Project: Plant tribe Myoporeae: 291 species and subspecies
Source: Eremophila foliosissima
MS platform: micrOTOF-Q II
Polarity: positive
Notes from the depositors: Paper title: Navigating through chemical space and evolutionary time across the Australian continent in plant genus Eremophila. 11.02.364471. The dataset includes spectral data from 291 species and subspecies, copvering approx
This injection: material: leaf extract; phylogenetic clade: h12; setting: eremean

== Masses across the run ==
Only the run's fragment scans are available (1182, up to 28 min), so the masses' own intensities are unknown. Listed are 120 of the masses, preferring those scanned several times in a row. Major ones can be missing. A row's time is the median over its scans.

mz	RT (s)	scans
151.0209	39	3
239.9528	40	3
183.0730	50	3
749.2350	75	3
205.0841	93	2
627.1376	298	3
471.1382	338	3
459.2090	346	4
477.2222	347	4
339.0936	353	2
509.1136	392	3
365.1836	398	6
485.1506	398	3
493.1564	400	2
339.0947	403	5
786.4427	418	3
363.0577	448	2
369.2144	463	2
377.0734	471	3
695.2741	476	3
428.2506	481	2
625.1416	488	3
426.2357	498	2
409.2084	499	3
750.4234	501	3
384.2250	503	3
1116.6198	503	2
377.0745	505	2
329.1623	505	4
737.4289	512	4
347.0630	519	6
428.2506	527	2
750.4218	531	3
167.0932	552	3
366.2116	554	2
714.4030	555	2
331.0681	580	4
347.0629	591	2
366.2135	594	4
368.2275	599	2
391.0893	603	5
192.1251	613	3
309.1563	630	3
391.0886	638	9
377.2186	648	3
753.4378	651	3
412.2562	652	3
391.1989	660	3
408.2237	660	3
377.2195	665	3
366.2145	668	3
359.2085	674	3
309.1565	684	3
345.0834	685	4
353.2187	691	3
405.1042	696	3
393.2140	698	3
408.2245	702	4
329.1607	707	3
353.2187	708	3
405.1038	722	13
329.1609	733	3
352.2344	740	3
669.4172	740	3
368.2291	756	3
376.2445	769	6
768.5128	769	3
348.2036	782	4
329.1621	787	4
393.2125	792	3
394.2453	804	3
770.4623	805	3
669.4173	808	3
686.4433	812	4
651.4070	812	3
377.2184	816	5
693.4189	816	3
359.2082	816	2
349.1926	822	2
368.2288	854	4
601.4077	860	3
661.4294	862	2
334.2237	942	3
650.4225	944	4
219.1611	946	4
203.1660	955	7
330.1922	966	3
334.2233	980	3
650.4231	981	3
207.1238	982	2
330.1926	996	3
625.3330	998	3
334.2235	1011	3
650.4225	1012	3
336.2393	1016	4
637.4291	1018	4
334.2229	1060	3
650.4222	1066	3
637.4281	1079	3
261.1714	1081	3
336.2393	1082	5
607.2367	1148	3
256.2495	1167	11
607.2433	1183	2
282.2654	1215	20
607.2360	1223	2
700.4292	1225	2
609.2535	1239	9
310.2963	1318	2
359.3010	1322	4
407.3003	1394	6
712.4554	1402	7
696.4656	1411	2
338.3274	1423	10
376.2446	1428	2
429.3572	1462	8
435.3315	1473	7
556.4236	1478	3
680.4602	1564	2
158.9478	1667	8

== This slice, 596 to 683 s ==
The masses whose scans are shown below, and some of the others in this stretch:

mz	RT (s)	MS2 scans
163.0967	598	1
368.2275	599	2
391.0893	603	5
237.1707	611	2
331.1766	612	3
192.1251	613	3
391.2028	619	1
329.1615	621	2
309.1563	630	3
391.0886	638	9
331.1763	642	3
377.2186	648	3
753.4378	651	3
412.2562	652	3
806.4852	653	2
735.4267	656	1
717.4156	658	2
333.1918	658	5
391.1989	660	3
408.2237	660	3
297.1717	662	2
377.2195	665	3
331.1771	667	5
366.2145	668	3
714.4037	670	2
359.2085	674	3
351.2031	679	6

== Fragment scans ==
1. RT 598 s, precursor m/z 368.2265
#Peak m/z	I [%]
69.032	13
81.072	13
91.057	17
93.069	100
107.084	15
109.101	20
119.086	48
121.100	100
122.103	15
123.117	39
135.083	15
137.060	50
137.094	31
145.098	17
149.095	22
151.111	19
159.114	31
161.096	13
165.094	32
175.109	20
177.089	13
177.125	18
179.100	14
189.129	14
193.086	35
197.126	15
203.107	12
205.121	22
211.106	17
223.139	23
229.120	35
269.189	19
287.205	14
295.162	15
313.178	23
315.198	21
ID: Best ion formula, uncertain: C16H34NO8+. The call may need more than this one scan.
Peak assignments: 69.032 C4H5O+ | 93.069 C7H9+ | 107.084 C8H11+ | 109.101 C8H13+ | 119.086 C9H11+ | 123.117 C9H15+ | 137.060 C8H9O2+ | 149.095 C10H13O+ | 151.111 C10H15O+ | 161.096 C11H13O+ | 177.089 C11H13O2+ | 189.129 C13H17O+ | 193.086 C11H13O3+ | 205.121 C13H17O2+

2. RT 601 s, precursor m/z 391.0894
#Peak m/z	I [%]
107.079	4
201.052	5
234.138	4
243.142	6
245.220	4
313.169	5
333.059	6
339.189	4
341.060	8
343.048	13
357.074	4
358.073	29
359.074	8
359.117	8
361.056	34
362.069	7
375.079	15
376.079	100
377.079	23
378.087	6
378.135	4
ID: Likely metal adduct ion.

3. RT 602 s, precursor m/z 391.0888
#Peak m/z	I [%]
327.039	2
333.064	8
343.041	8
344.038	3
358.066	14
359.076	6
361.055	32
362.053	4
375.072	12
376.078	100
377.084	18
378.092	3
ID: Likely metal adduct ion.

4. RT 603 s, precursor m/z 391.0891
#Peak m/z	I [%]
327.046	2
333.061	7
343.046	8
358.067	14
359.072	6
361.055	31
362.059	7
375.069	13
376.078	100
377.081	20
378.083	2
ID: Likely metal adduct ion.

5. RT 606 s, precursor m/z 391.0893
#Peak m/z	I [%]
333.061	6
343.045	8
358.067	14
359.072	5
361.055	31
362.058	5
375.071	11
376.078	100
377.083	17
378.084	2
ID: Likely metal adduct ion.

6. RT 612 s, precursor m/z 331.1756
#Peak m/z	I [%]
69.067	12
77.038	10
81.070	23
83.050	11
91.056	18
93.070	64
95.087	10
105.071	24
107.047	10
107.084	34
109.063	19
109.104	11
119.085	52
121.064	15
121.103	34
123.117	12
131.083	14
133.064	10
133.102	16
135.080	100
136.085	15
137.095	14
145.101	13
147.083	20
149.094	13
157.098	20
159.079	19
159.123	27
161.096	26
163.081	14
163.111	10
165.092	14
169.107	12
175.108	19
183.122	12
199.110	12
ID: Best ion formula, uncertain: C16H27O7+. The call may need more than this one scan.
Peak assignments: 77.038 C6H5+ | 81.070 C6H9+ | 83.050 C5H7O+ | 93.070 C7H9+ | 95.087 C7H11+ | 105.071 C8H9+ | 107.047 C7H7O+ | 107.084 C8H11+ | 109.063 C7H9O+ | 119.085 C9H11+ | 121.064 C8H9O+ | 123.117 C9H15+ | 133.064 C9H9O+ | 133.102 C10H13+ | 137.095 C9H13O+ | 149.094 C10H13O+ | 159.079 C11H11O+ | 161.096 C11H13O+ | 163.111 C11H15O+ | 165.092 C10H13O2+ | 199.110 C14H15O+

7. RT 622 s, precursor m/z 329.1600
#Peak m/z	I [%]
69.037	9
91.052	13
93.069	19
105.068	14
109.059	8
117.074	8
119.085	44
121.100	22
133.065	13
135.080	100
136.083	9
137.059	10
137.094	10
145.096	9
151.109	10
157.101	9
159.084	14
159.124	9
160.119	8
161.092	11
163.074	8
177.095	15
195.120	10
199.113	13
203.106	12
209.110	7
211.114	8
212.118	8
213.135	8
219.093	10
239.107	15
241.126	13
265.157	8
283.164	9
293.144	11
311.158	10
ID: Best ion formula, uncertain: C16H25O7+.
Peak assignments: 91.052 C7H7+ | 93.069 C7H9+ | 119.085 C9H11+ | 133.065 C9H9O+ | 137.059 C8H9O2+ | 137.094 C9H13O+ | 157.101 C12H13+ | 163.074 C10H11O2+ | 199.113 C14H15O+ | 203.106 C13H15O2+ | 211.114 C15H15O+ | 239.107 C16H15O2+ | 241.126 C9H21O7+

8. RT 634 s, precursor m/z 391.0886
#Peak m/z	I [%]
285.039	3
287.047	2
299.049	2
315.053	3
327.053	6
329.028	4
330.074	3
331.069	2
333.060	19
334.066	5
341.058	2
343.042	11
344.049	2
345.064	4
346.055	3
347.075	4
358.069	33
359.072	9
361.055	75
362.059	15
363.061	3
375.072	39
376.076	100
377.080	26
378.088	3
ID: Likely metal adduct ion.

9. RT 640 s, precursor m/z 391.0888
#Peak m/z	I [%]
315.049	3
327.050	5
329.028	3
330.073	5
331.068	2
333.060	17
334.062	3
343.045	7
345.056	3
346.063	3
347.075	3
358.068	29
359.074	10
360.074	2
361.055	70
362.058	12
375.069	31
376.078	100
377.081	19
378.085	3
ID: Likely metal adduct ion.

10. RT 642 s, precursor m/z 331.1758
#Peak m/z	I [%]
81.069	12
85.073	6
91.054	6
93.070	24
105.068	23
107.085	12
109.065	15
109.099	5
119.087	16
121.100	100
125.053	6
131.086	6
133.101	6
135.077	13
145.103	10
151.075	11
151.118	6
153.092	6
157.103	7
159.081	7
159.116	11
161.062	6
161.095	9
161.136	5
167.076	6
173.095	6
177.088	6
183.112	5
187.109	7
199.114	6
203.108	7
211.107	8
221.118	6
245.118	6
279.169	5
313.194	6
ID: Best ion formula, uncertain: C16H27O7+. The call may need more than this one scan.
Peak assignments: 81.069 C6H9+ | 91.054 C7H7+ | 93.070 C7H9+ | 105.068 C8H9+ | 107.085 C8H11+ | 109.065 C7H9O+ | 119.087 C9H11+ | 131.086 C10H11+ | 133.101 C10H13+ | 151.075 C9H11O2+ | 153.092 C9H13O2+ | 157.103 C12H13+ | 159.081 C11H11O+ | 159.116 C12H15+ | 161.095 C11H13O+ | 173.095 C12H13O+ | 203.108 C13H15O2+ | 221.118 C13H17O3+ | 245.118 C15H17O3+

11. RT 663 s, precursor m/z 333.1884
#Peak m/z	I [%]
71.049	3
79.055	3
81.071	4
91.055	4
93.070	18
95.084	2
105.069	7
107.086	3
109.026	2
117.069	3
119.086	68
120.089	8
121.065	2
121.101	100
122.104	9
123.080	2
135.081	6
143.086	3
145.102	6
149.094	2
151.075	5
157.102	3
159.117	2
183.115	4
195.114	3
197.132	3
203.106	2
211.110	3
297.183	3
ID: Best ion formula, uncertain: C16H29O7+.
Peak assignments: 91.055 C7H7+ | 93.070 C7H9+ | 105.069 C8H9+ | 119.086 C9H11+ | 151.075 C9H11O2+

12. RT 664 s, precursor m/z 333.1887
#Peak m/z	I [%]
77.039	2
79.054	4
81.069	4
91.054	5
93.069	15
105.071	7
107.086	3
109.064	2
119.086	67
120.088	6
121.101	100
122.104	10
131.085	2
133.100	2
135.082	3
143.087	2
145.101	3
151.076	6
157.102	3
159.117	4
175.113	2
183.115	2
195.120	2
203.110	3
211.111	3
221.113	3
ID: Best ion formula, uncertain: C16H29O7+.
Peak assignments: 91.054 C7H7+ | 93.069 C7H9+ | 105.071 C8H9+ | 119.086 C9H11+ | 151.076 C9H11O2+ | 159.117 C12H15+

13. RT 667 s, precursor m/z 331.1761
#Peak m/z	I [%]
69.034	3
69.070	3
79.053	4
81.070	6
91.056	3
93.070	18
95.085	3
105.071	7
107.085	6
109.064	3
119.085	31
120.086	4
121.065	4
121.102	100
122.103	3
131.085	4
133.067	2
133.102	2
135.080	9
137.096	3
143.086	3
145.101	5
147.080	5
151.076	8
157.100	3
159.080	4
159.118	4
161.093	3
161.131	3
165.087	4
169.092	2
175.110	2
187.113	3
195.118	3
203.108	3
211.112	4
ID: Best ion formula, uncertain: C16H27O7+. The call may need more than this one scan.
Peak assignments: 81.070 C6H9+ | 93.070 C7H9+ | 105.071 C8H9+ | 107.085 C8H11+ | 119.085 C9H11+ | 121.065 C8H9O+ | 147.080 C10H11O+ | 151.076 C9H11O2+ | 159.080 C11H11O+

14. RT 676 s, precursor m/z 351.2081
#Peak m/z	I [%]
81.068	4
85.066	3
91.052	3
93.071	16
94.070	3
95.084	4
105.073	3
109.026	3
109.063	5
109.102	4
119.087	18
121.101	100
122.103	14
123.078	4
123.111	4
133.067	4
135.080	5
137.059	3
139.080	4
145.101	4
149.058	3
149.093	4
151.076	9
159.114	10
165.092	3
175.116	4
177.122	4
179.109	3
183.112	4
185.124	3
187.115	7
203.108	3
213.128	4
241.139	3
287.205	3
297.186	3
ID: Best ion formula, uncertain: C22H27N2O2+.
Peak assignments: 93.071 C7H9+ | 95.084 C7H11+ | 109.102 C8H13+ | 151.076 C9H11O2+ | 159.114 C7H15N2O2+ | 213.128 C15H17O+

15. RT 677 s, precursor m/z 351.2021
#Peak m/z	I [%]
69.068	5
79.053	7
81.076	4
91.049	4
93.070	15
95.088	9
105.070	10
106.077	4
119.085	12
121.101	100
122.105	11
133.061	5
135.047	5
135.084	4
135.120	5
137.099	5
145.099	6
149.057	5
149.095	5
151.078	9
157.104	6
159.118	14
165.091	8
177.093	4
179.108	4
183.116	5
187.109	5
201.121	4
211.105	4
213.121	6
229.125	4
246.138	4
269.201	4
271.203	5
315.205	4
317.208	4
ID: Best ion formula, uncertain: C22H27N2O2+. This scan alone may not settle the call.
Peak assignments: 69.068 C5H9+ | 79.053 C6H7+ | 91.049 C2H7N2O2+ | 93.070 C7H9+ | 105.070 C8H9+ | 119.085 C9H11+ | 149.095 C10H13O+ | 159.118 C12H15+ | 165.091 C10H13O2+ | 179.108 C11H15O2+ | 183.116 C14H15+

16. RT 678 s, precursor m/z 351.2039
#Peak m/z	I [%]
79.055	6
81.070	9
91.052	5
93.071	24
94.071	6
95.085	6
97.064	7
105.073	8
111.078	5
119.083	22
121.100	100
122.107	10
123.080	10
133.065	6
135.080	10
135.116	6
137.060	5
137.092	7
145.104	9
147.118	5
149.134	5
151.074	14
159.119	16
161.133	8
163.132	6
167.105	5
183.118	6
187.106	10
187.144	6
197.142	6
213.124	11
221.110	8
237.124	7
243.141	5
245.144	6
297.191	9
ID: Best ion formula, uncertain: C22H27N2O2+. This scan alone may not settle the call.
Peak assignments: 79.055 C6H7+ | 81.070 C6H9+ | 93.071 C7H9+ | 95.085 C7H11+ | 97.064 C6H9O+ | 123.080 C8H11O+ | 133.065 C9H9O+ | 135.116 C10H15+ | 137.060 C8H9O2+ | 147.118 C11H15+ | 151.074 C9H11O2+ | 161.133 C12H17+ | 167.105 C10H15O2+ | 183.118 C14H15+ | 187.144 C9H19N2O2+ | 237.124 C17H17O+

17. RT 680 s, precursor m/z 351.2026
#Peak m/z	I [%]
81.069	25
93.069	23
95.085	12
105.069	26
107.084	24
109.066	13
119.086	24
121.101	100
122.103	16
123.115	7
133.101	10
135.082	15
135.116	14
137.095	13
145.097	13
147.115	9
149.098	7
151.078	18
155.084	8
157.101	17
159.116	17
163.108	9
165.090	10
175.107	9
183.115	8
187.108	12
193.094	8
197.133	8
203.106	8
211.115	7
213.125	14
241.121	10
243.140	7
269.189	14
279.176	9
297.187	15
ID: Best ion formula, uncertain: C22H27N2O2+. This scan alone may not settle the call.
Peak assignments: 81.069 C6H9+ | 93.069 C7H9+ | 95.085 C7H11+ | 105.069 C8H9+ | 107.084 C8H11+ | 109.066 C7H9O+ | 119.086 C9H11+ | 123.115 C9H15+ | 133.101 C10H13+ | 135.116 C10H15+ | 137.095 C9H13O+ | 147.115 C11H15+ | 149.098 C10H13O+ | 155.084 C12H11+ | 157.101 C12H13+ | 159.116 C12H15+ | 165.090 C10H13O2+ | 197.133 C15H17+ | 203.106 C13H15O2+ | 241.121 C16H17O2+ | 243.140 C16H19O2+ | 269.189 C19H25O+ | 279.176 C20H23O+ | 297.187 C20H25O2+

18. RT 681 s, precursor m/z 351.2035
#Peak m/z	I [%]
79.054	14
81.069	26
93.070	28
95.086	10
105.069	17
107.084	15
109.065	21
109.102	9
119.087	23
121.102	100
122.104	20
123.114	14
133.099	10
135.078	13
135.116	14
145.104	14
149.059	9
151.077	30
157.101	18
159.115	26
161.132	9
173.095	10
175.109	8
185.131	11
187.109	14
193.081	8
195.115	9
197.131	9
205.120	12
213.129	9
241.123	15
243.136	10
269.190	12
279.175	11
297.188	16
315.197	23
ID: Best ion formula, uncertain: C22H27N2O2+. This scan alone may not settle the call.
Peak assignments: 79.054 C6H7+ | 81.069 C6H9+ | 93.070 C7H9+ | 95.086 C7H11+ | 105.069 C8H9+ | 107.084 C8H11+ | 109.065 C7H9O+ | 109.102 C8H13+ | 119.087 C9H11+ | 135.116 C10H15+ | 149.059 C9H9O2+ | 151.077 C9H11O2+ | 157.101 C12H13+ | 161.132 C12H17+ | 173.095 C12H13O+ | 185.131 C14H17+ | 195.115 C15H15+ | 197.131 C15H17+ | 213.129 C15H17O+ | 241.123 C16H17O2+ | 243.136 C16H19O2+ | 269.190 C19H25O+ | 279.175 C20H23O+ | 297.188 C20H25O2+

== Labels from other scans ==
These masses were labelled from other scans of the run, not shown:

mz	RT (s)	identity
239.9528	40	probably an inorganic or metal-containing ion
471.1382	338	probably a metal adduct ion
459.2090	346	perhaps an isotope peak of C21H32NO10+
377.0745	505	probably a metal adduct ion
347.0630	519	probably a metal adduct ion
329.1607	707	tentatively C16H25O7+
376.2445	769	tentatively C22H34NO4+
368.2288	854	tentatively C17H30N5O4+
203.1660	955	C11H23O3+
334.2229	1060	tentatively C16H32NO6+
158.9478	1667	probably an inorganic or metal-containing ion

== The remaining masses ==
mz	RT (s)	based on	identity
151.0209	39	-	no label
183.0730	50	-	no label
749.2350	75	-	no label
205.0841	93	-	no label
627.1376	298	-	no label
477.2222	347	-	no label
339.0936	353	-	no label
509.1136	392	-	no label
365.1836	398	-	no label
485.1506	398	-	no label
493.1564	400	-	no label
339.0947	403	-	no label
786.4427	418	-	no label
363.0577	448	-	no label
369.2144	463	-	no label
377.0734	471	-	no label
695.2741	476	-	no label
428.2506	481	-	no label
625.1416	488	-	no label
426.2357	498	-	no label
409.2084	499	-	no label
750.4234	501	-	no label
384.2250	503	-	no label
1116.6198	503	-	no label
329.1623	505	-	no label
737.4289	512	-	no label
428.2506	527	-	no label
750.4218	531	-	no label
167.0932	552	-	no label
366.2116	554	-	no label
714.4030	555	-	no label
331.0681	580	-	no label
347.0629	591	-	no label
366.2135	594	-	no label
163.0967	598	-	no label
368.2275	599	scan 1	tentatively C16H34NO8+
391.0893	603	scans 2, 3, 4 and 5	probably a metal adduct ion
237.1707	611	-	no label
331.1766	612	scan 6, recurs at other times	tentatively C16H27O7+ (perhaps background, or a peak's tail)
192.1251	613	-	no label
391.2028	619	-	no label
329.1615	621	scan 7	tentatively C16H25O7+
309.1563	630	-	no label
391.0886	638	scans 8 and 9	probably a metal adduct ion
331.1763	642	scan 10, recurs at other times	tentatively C16H27O7+ (perhaps background, or a peak's tail)
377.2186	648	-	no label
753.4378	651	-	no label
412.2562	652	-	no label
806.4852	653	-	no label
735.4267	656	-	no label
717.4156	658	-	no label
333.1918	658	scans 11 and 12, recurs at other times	tentatively C16H29O7+ (perhaps background, or a peak's tail)
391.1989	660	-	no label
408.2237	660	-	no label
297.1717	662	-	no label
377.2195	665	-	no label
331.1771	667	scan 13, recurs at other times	tentatively C16H27O7+ (perhaps background, or a peak's tail)
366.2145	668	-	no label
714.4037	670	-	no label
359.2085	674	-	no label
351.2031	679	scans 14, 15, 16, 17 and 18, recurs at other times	tentatively C22H27N2O2+ (perhaps background, or a peak's tail)
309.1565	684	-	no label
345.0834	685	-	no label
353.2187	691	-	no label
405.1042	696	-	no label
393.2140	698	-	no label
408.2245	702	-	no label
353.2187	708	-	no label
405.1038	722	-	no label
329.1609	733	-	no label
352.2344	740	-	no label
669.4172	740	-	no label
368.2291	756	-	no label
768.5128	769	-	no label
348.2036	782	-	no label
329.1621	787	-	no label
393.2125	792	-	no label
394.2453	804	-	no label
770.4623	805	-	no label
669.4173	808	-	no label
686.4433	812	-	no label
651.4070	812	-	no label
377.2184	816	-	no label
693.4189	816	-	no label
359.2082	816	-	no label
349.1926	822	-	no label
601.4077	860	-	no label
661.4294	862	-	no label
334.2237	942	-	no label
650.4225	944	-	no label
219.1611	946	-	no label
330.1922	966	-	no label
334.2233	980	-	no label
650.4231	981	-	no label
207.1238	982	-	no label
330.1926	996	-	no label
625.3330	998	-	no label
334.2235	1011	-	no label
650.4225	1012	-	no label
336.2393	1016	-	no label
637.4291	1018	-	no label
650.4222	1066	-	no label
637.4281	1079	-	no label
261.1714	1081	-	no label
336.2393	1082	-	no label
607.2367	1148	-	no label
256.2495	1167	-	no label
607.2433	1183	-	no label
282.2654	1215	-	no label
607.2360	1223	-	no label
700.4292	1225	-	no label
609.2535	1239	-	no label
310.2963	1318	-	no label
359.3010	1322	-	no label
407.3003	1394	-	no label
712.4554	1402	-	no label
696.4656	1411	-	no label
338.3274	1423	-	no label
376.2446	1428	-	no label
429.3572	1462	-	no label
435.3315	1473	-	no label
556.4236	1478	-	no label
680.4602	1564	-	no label